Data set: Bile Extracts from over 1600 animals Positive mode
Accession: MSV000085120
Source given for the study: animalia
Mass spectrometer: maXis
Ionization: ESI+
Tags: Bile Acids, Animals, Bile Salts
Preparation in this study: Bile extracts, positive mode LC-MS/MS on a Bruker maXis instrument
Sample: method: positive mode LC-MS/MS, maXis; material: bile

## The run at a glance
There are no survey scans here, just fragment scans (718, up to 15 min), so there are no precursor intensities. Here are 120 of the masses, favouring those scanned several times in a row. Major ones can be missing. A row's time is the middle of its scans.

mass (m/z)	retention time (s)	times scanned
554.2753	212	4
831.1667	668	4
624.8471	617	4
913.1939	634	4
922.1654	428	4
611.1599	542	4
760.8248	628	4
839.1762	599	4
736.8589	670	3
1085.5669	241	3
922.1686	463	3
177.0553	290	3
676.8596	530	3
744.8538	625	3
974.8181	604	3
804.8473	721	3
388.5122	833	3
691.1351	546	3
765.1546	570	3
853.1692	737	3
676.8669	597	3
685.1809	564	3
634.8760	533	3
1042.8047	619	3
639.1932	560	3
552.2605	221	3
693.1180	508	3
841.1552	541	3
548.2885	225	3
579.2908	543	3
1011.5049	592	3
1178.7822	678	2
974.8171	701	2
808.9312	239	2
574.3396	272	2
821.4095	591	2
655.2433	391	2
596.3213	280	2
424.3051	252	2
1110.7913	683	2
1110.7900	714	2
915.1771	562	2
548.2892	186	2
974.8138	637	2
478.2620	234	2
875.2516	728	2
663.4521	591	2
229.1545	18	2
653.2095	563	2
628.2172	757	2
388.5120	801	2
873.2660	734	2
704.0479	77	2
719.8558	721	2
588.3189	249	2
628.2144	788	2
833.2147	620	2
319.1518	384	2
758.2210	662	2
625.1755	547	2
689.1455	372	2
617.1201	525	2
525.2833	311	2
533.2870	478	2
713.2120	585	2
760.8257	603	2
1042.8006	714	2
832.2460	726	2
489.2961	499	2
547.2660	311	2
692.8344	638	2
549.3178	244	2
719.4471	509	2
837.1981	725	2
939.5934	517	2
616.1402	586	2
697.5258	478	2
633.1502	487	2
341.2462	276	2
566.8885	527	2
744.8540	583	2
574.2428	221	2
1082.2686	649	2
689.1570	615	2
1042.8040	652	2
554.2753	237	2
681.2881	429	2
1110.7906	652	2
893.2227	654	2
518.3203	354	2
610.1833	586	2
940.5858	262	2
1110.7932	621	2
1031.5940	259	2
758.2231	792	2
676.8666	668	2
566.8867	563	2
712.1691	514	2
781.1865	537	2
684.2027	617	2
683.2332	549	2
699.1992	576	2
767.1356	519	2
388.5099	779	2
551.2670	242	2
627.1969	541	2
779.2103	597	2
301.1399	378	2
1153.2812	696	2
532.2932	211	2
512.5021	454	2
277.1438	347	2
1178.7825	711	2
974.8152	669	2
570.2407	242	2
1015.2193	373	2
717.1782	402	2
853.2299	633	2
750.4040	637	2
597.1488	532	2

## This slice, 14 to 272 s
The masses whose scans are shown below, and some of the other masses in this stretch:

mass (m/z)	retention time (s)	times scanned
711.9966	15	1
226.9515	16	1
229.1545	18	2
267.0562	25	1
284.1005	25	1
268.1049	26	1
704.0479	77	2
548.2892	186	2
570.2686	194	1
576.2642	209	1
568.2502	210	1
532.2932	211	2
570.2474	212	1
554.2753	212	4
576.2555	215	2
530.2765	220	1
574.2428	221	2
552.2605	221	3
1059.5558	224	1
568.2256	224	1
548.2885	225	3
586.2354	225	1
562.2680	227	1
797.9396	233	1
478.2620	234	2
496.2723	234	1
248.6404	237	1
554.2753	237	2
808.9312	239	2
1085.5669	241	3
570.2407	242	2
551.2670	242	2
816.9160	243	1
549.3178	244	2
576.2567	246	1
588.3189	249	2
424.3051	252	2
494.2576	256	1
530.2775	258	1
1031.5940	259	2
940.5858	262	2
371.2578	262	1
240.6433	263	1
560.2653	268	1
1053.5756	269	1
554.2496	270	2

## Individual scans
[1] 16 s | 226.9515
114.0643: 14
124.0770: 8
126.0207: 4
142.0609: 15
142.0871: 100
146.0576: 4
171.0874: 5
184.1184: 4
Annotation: No confident formula. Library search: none.

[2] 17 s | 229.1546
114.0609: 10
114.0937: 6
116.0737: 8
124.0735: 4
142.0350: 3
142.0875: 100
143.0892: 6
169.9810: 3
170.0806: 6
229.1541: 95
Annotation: Tentatively Tmap, CC(C(=O)N1CCCC1C(=O)[O-])[N+](C)(C)C (C11H20N2O3, [M+H]+). A better scan would help confirm this.
Fragment ions: 142.0875: C7H12NO2+ (loss of C4H9NO) | 170.0806: C8H12NO3+ (loss of C3H9N) | 229.1541: C11H21N2O3+ precursor
Chance of each structure for C11H20N2O3 [M+H]+: Tmap, CC(C(=O)N1CCCC1C(=O)[O-])[N+](C)(C)C 0.67 | other 0.33

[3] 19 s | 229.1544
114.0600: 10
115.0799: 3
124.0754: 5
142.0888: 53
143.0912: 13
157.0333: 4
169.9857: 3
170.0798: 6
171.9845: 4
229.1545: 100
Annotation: Ion formula C11H21N2O3+; adduct and structure open. A better scan would help confirm this.

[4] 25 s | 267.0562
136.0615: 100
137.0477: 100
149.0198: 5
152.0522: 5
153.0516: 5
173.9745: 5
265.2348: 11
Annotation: No confident formula. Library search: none.

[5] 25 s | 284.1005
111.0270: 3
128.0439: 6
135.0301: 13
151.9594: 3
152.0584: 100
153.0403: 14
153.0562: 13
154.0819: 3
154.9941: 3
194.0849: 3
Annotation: C10H14N5O5+; most likely C10H13N5O5 as [M+H]+. No structure assigned. Likely class: Purine nucleosides.
Fragment ions: 128.0439: C4H6N3O2+ (loss of C6H8N2O3) | 153.0403: C5H5N4O2+ (loss of C5H9NO3)
Chance of each structure for C10H13N5O5 [M+H]+: Guanosine, Nc1nc2c(ncn2C2OC(CO)C(O)C2O)c(=O)[nH]1 0.42 | other 0.58

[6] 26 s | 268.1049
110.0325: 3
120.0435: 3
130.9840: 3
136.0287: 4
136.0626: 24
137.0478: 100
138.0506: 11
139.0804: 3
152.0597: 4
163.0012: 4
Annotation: C10H14N5O4+; most likely C10H13N5O4 as [M+H]+. No structure assigned. A better scan would help confirm this.
Fragment ions: 136.0626: C5H6N5+ (loss of C5H8O4)
Chance of each structure for C10H13N5O4 [M+H]+: 2'-Deoxyguanosine, N=c1nc(O)c2ncn(C3CC(O)C(CO)O3)c2[nH]1 0.47 | other 0.53

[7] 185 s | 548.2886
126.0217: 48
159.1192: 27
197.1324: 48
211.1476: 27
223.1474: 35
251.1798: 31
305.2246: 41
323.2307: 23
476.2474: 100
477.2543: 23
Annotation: Ion formula probably C26H46NO9S+. Another ion of the same compound would help confirm this.
Fragment ions: 126.0217: C2H8NO3S+ | 159.1192: C9H19S+ | 197.1324: C15H17+ | 211.1476: C16H19+ | 223.1474: C17H19+ | 251.1798: C19H23+ | 305.2246: C23H29+ | 476.2474: C26H38NO5S+

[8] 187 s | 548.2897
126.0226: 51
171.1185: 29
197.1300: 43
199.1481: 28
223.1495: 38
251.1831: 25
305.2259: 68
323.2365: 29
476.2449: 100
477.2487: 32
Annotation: Ion formula probably C26H46NO9S+. Another ion of the same compound would help confirm this.
Fragment ions: 126.0226: C2H8NO3S+ | 171.1185: C10H19S+ | 199.1481: C15H19+ | 305.2259: C23H29+ | 323.2365: C23H31O+ | 476.2449: C26H38NO5S+

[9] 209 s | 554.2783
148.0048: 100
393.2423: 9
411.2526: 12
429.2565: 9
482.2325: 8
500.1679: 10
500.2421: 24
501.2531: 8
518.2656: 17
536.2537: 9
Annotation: Ion formula probably C26H45NNaO8S+. Likely class: Steroids and steroid derivatives.
Fragment ions: 429.2565: C24H38NaO5+ (loss of C2H7NO3S)

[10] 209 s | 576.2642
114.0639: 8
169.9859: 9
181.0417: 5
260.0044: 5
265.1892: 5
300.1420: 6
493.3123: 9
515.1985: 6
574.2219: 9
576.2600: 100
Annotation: Ion formula probably C30H35N6O6+. The selected precursor is its M+1 isotope peak.

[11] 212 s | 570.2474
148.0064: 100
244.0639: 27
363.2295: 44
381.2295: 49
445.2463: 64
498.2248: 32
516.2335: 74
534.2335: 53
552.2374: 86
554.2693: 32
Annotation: C26H45KNO8S+; most likely C26H45NO8S as [M+K]+. No structure assigned. Likely class: Steroids and steroid derivatives. Another ion of the same compound would help confirm this.
Fragment ions: 148.0064: C4H6NO3S+ | 244.0639: C10H14NO4S+ | 552.2374: C26H43KNO7S+ (loss of H2O)

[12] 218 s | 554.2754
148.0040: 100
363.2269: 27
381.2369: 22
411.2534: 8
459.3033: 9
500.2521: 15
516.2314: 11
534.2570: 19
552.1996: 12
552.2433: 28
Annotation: Elutes with scan 11, and the two masses fit one molecule, C26H45NO8S, as [M+K]+ there and [M+Na]+ here. So this ion is probably C26H45NNaO8S+.
Fragment ions: 459.3033: C26H44NaO5+ (loss of HNO3S)

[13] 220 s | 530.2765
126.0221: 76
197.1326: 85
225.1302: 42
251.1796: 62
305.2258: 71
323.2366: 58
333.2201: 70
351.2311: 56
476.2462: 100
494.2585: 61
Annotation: C26H44NO8S+; most likely C26H43NO8S as [M+H]+. No structure assigned. Likely class: Steroids and steroid derivatives.
Fragment ions: 126.0221: C2H8NO3S+ | 197.1326: C15H17+ | 225.1302: C13H21OS+ | 251.1796: C19H23+ | 305.2258: C23H29+ | 323.2366: C23H31O+ | 333.2201: C24H29O+ | 351.2311: C24H31O2+ | 476.2462: C26H38NO5S+ (loss of 3 H2O) | 494.2585: C26H40NO6S+ (loss of 2 H2O)
Chance of each structure for C26H43NO8S [M+H]+: CC(C=CC(=O)NCCS(=O)(=O)O)C1CCC2C3C(O)C(O)C4CC(O)CCC4(C)C3CC(O)C12C 0.21 | CC(CC(O)C(=O)NCCS(=O)(=O)O)C1C=CC2C3C(O)CC4CC(O)CCC4(C)C3CC(O)C12C (in silico) 0.08 | other 0.71

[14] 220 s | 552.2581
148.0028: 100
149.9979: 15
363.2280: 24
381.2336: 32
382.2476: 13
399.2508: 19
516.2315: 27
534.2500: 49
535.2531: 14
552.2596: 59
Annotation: Comes out with scan 13, and together they fit one molecule, C26H43NO8S, as [M+H]+ there and [M+Na]+ here. So this ion is probably C26H43NNaO8S+.
Fragment ions: 149.9979: C5H5NNaOS+ | 534.2500: C26H41NNaO7S+ (loss of H2O) | 552.2596: C26H43NNaO8S+ precursor
Chance of each structure for C26H43NO8S [M+Na]+: CC(C=CC(=O)NCCS(=O)(=O)O)C1CCC2C3C(O)C(O)C4CC(O)CCC4(C)C3CC(O)C12C 0.08 | CC(CC(O)C(=O)NCCS(=O)(=O)O)C1CCC2C3C(=O)CC4CC(O)CCC4(C)C3CC(O)C12C (in silico) 0.04 | other 0.88

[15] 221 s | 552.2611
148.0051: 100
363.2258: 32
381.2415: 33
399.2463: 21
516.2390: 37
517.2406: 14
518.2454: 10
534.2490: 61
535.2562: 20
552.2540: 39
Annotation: Elutes with scan 13, and the two masses fit one molecule, C26H43NO8S, as [M+H]+ there and [M+Na]+ here. So this ion is probably C26H43NNaO8S+.
Fragment ions: 399.2463: C23H36NaO4+ (loss of C3H7NO4S) | 534.2490: C26H41NNaO7S+ (loss of H2O) | 552.2540: C26H43NNaO8S+ precursor
Chance of each structure for C26H43NO8S [M+Na]+: CC(C=CC(=O)NCCS(=O)(=O)O)C1CCC2C3C(O)C(O)C4CC(O)CCC4(C)C3CC(O)C12C 0.08 | CC(CC(O)C(=O)NCCS(=O)(=O)O)C1CCC2C3C(=O)CC4CC(O)CCC4(C)C3CC(O)C12C (in silico) 0.04 | other 0.88

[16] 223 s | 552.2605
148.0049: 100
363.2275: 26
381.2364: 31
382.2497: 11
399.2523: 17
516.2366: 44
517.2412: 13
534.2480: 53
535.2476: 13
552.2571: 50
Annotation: Elutes with scan 13, and the two masses fit one molecule, C26H43NO8S, as [M+H]+ there and [M+Na]+ here. The ion is then C26H43NNaO8S+.
Fragment ions: 381.2364: C23H34NaO3+ (loss of C3H9NO5S) | 534.2480: C26H41NNaO7S+ (loss of H2O) | 552.2571: C26H43NNaO8S+ precursor
Chance of each structure for C26H43NO8S [M+Na]+: CC(C=CC(=O)NCCS(=O)(=O)O)C1CCC2C3C(O)C(O)C4CC(O)CCC4(C)C3CC(O)C12C 0.08 | CC(CC(O)C(=O)NCCS(=O)(=O)O)C1CCC2C3C(=O)CC4CC(O)CCC4(C)C3CC(O)C12C (in silico) 0.04 | other 0.88

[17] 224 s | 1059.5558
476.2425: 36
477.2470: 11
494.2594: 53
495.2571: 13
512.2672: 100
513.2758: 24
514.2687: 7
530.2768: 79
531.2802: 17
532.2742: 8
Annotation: Ion formula probably C52H87N2O16S2+. Likely class: Steroids and steroid derivatives. Another ion of the same compound would help confirm this.

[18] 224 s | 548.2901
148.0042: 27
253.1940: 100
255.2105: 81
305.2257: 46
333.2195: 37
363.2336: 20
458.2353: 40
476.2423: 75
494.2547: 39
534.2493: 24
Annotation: C26H46NO9S+; most likely C26H45NO9S as [M+H]+. No structure assigned.
Fragment ions: 253.1940: C19H25+ | 255.2105: C19H27+ | 305.2257: C23H29+ | 333.2195: C24H29O+ | 494.2547: C26H40NO6S+ (loss of 3 H2O)

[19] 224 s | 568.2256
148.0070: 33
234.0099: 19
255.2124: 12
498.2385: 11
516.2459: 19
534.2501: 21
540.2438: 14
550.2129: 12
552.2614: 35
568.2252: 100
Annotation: Mass differences fit H2O to 550.2129. No confident formula. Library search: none.

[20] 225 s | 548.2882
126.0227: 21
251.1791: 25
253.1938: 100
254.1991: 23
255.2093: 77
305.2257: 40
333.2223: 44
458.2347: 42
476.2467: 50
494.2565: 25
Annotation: C26H46NO9S+; most likely C26H45NO9S as [M+H]+. No structure assigned.
Fragment ions: 126.0227: C2H8NO3S+ | 251.1791: C19H23+ | 253.1938: C19H25+ | 255.2093: C19H27+ | 305.2257: C23H29+ | 476.2467: C26H38NO5S+ | 494.2565: C26H40NO6S+ (loss of 3 H2O)

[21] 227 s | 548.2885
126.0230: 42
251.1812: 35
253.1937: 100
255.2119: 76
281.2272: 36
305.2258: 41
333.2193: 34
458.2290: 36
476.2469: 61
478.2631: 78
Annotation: C26H46NO9S+; most likely C26H45NO9S as [M+H]+. No structure assigned.
Fragment ions: 126.0230: C2H8NO3S+ | 253.1937: C19H25+ | 305.2258: C23H29+ | 333.2193: C24H29O+ | 476.2469: C26H38NO5S+

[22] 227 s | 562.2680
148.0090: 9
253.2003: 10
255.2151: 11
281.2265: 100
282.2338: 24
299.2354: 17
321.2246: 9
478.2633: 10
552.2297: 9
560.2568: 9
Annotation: Ion formula probably C26H44NO10S+. Another ion of the same compound would help confirm this.
Fragment ions: 253.2003: C16H29S+ | 255.2151: C16H31S+ | 281.2265: C21H29+ | 299.2354: C21H31O+

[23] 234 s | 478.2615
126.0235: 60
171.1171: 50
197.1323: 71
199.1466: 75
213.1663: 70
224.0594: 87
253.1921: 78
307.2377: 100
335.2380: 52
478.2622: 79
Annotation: Ion formula C26H40NO5S+; adduct and structure open. Likely class: Steroids and steroid derivatives.
Fragment ions: 171.1171: C13H15+ | 197.1323: C15H17+ | 199.1466: C15H19+ | 213.1663: C13H25S+ | 224.0594: C7H14NO5S+ | 478.2622: C26H40NO5S+ precursor

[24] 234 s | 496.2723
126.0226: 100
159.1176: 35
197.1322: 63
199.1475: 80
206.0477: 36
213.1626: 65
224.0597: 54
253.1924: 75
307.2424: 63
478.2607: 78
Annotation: Ion formula C26H42NO6S+; adduct and structure open. Likely class: Steroids and steroid derivatives.
Fragment ions: 126.0226: C2H8NO3S+ | 159.1176: C12H15+ | 197.1322: C15H17+ | 199.1475: C15H19+ | 206.0477: C7H12NO4S+ | 213.1626: C16H21+ | 224.0597: C7H14NO5S+ | 253.1924: C19H25+ | 478.2607: C26H40NO5S+ (loss of H2O)

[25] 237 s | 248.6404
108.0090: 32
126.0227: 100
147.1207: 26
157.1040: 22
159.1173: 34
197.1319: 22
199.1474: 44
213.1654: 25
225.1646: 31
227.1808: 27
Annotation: No confident formula. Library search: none.

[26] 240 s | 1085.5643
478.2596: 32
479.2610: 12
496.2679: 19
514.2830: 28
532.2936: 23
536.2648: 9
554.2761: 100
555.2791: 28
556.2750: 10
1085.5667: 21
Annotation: Ion formula C52H90N2NaO16S2+; adduct and structure open. Another ion of the same compound would help confirm this. Much of the strong signal is not assigned to this ion.

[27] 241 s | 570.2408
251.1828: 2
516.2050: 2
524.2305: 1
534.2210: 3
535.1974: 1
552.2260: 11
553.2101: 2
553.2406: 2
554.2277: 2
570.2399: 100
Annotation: Mass differences fit 2 H2O to 534.2210. Ranked ion formulas (unconfirmed): C23H40NO15+ 0.13. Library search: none.

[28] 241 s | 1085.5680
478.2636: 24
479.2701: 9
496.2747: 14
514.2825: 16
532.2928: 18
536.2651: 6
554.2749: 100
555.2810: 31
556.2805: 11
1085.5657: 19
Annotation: Ion formula probably C52H90N2NaO16S2+. Another ion of the same compound would help confirm this. Much of the strong signal is not assigned to this ion.

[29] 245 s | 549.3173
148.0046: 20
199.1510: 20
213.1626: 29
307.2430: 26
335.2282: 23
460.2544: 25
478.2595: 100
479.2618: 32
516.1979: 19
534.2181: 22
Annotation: Ion formula probably C26H49N2O8S+. Another ion of the same compound would help confirm this.
Fragment ions: 148.0046: C4H6NO3S+ | 199.1510: C12H23S+ | 213.1626: C16H21+ | 460.2544: C26H38NO4S+ | 478.2595: C26H40NO5S+

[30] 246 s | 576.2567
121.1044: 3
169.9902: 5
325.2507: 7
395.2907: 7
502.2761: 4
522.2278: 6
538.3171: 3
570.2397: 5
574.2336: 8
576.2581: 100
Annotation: Mass differences fit 3 H2O to 522.2278. No confident formula. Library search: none.

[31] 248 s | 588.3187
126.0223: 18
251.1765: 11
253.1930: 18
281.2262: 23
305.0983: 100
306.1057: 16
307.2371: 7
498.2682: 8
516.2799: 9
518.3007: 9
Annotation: Ion formula probably C29H50NO9S+. Another ion of the same compound would help confirm this.
Fragment ions: 126.0223: C2H8NO3S+ | 253.1930: C19H25+ | 281.2262: C21H29+ | 516.2799: C29H42NO5S+

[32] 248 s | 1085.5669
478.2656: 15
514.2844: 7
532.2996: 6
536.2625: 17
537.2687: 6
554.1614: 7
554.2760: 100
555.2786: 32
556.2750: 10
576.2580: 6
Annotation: Ion formula C52H90N2NaO16S2+; adduct and structure open. Another ion of the same compound would help confirm this. Much of the strong signal is not assigned to this ion.

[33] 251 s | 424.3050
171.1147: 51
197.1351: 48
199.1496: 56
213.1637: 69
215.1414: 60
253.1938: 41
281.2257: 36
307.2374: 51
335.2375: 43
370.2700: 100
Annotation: C24H42NO5+; most likely C24H41NO5 as [M+H]+. No structure assigned. Likely class: Steroids and steroid derivatives.
Fragment ions: 199.1496: C15H19+ | 213.1637: C16H21+ | 215.1414: C15H19O+ | 281.2257: C21H29+ | 335.2375: C24H31O+
Chance of each structure for C24H41NO5 [M+H]+: CC(CC(N)C(=O)O)C1CCC2C3C(O)CC4CC(O)CCC4(C)C3CC(O)C12C (in silico) 0.13 | CC(CC(O)C(N)=O)C1CCC2C3C(O)CC4CC(O)CCC4(C)C3CC(O)C12C (in silico) 0.03 | CC(CCC(=O)O)C1CCC2C3C(O)CC4CC(O)CC(N)C4(C)C3CC(O)C12C 0.03 | other 0.81

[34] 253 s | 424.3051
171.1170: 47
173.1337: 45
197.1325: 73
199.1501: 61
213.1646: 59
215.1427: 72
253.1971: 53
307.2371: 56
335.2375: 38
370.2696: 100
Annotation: C24H42NO5+; most likely C24H41NO5 as [M+H]+. No structure assigned. Likely class: Steroids and steroid derivatives.
Fragment ions: 171.1170: C13H15+ | 173.1337: C13H17+ | 197.1325: C15H17+ | 213.1646: C16H21+ | 215.1427: C15H19O+ | 335.2375: C24H31O+
Chance of each structure for C24H41NO5 [M+H]+: CC(CC(N)C(=O)O)C1CCC2C3C(O)CC4CC(O)CCC4(C)C3CC(O)C12C (in silico) 0.13 | CC(CC(O)C(N)=O)C1CCC2C3C(O)CC4CC(O)CCC4(C)C3CC(O)C12C (in silico) 0.03 | CC(CCC(=O)O)C1CCC2C3C(O)CC4CC(O)CC(N)C4(C)C3CC(O)C12C 0.03 | other 0.81

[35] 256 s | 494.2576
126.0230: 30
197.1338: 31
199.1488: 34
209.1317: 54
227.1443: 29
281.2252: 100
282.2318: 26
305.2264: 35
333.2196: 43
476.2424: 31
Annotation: Ion formula probably C26H40NO6S+.
Fragment ions: 126.0230: C2H8NO3S+ | 199.1488: C15H19+ | 209.1317: C16H17+ | 281.2252: C21H29+ | 333.2196: C24H29O+ | 476.2424: C26H38NO5S+ (loss of H2O)

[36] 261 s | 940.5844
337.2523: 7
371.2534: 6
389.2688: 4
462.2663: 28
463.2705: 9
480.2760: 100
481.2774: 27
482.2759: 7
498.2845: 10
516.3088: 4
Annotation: Ion formula probably C52H82N3O12+. Likely class: Steroids and steroid derivatives. Another ion of the same compound would help confirm this.
Fragment ions: 337.2523: C24H33O+ | 371.2534: C19H35N2O5+

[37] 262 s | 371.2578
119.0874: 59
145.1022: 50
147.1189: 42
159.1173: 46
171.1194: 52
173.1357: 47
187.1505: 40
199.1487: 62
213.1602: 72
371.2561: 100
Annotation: Ion formula C24H35O3+; adduct and structure open. A better scan would help confirm this. Much of the strong signal is not assigned to this ion.

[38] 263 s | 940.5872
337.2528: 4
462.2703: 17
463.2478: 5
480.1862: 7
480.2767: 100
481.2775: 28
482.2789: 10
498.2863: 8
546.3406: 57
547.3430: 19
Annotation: Ion formula probably C52H82N3O12+. Another ion of the same compound would help confirm this.
Fragment ions: 337.2528: C24H33O+

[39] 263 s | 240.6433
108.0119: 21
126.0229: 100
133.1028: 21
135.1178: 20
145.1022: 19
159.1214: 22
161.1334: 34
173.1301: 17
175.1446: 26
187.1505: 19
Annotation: No confident formula. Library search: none.

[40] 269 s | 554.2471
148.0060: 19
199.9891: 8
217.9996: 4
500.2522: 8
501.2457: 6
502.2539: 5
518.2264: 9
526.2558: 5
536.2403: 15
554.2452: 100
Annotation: Mass differences fit H2O to 536.2403, CO to 526.2558, 2 H2O to 518.2264. Ranked ion formulas (unconfirmed): C27H35F3N3O6+ 0.11. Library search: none.

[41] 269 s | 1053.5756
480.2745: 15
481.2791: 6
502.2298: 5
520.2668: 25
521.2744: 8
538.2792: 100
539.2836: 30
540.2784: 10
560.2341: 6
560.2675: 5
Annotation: Ion formula C52H90N2NaO14S2+; adduct and structure open. Much of the strong signal is not assigned to this ion.

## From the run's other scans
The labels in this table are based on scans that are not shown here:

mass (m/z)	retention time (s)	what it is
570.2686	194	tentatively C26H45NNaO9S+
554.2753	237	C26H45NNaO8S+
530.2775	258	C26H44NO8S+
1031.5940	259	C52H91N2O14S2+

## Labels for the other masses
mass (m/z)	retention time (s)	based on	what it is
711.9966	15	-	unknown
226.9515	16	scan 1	unknown
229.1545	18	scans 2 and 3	tentatively Tmap, C11H20N2O3 [M+H]+
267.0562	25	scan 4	unknown
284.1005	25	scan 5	probably C10H13N5O5 [M+H]+
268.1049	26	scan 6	probably C10H13N5O4 [M+H]+
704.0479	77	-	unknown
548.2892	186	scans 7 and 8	tentatively C26H46NO9S+
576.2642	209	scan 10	perhaps an isotope peak of C30H35N6O6+
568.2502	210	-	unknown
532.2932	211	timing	probably [M+H]+ of the molecule that gives 570.2474 (C26H45NO8S)
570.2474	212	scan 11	probably C26H45NO8S [M+K]+
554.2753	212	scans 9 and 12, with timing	probably [M+Na]+ of the molecule that gives 570.2474 (C26H45NO8S)
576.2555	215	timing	probably [M+2Na-H]+ of the molecule that gives 570.2474 (C26H45NO8S)
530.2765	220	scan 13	probably C26H43NO8S [M+H]+
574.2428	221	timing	probably [M+2Na-H]+ of the molecule that gives 530.2765 (C26H43NO8S)
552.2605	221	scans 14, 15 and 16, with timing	probably [M+Na]+ of the molecule that gives 530.2765 (C26H43NO8S)
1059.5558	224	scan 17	tentatively C52H87N2O16S2+
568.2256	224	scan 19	unknown
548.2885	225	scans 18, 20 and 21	probably C26H45NO9S [M+H]+
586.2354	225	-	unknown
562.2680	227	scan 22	tentatively C26H44NO10S+
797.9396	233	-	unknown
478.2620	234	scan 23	C26H40NO5S+
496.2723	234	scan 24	C26H42NO6S+
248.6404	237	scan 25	unknown
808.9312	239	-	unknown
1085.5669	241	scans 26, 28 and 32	probably C52H90N2NaO16S2+ (the spectrum may be mixed)
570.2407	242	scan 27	unknown
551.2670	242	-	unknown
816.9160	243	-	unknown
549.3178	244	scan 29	tentatively C26H49N2O8S+
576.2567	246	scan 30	unknown
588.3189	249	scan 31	tentatively C29H50NO9S+
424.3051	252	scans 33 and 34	probably C24H41NO5 [M+H]+
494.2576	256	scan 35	tentatively C26H40NO6S+
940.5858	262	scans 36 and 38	tentatively C52H82N3O12+
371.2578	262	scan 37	probably C24H35O3+ (the spectrum may be mixed)
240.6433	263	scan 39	unknown
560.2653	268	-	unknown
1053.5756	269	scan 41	probably C52H90N2NaO14S2+ (the spectrum may be mixed)
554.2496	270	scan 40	unknown

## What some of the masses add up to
- At 212 s, 4 masses probably come from one molecule, C26H45NO8S: 570.2474 [M+K]+, 532.2932 [M+H]+, 554.2753 [M+Na]+ and 576.2555 [M+2Na-H]+.
- At 220 s, 3 masses probably come from one molecule, C26H43NO8S: 530.2765 [M+H]+, 552.2605 [M+Na]+ and 574.2428 [M+2Na-H]+.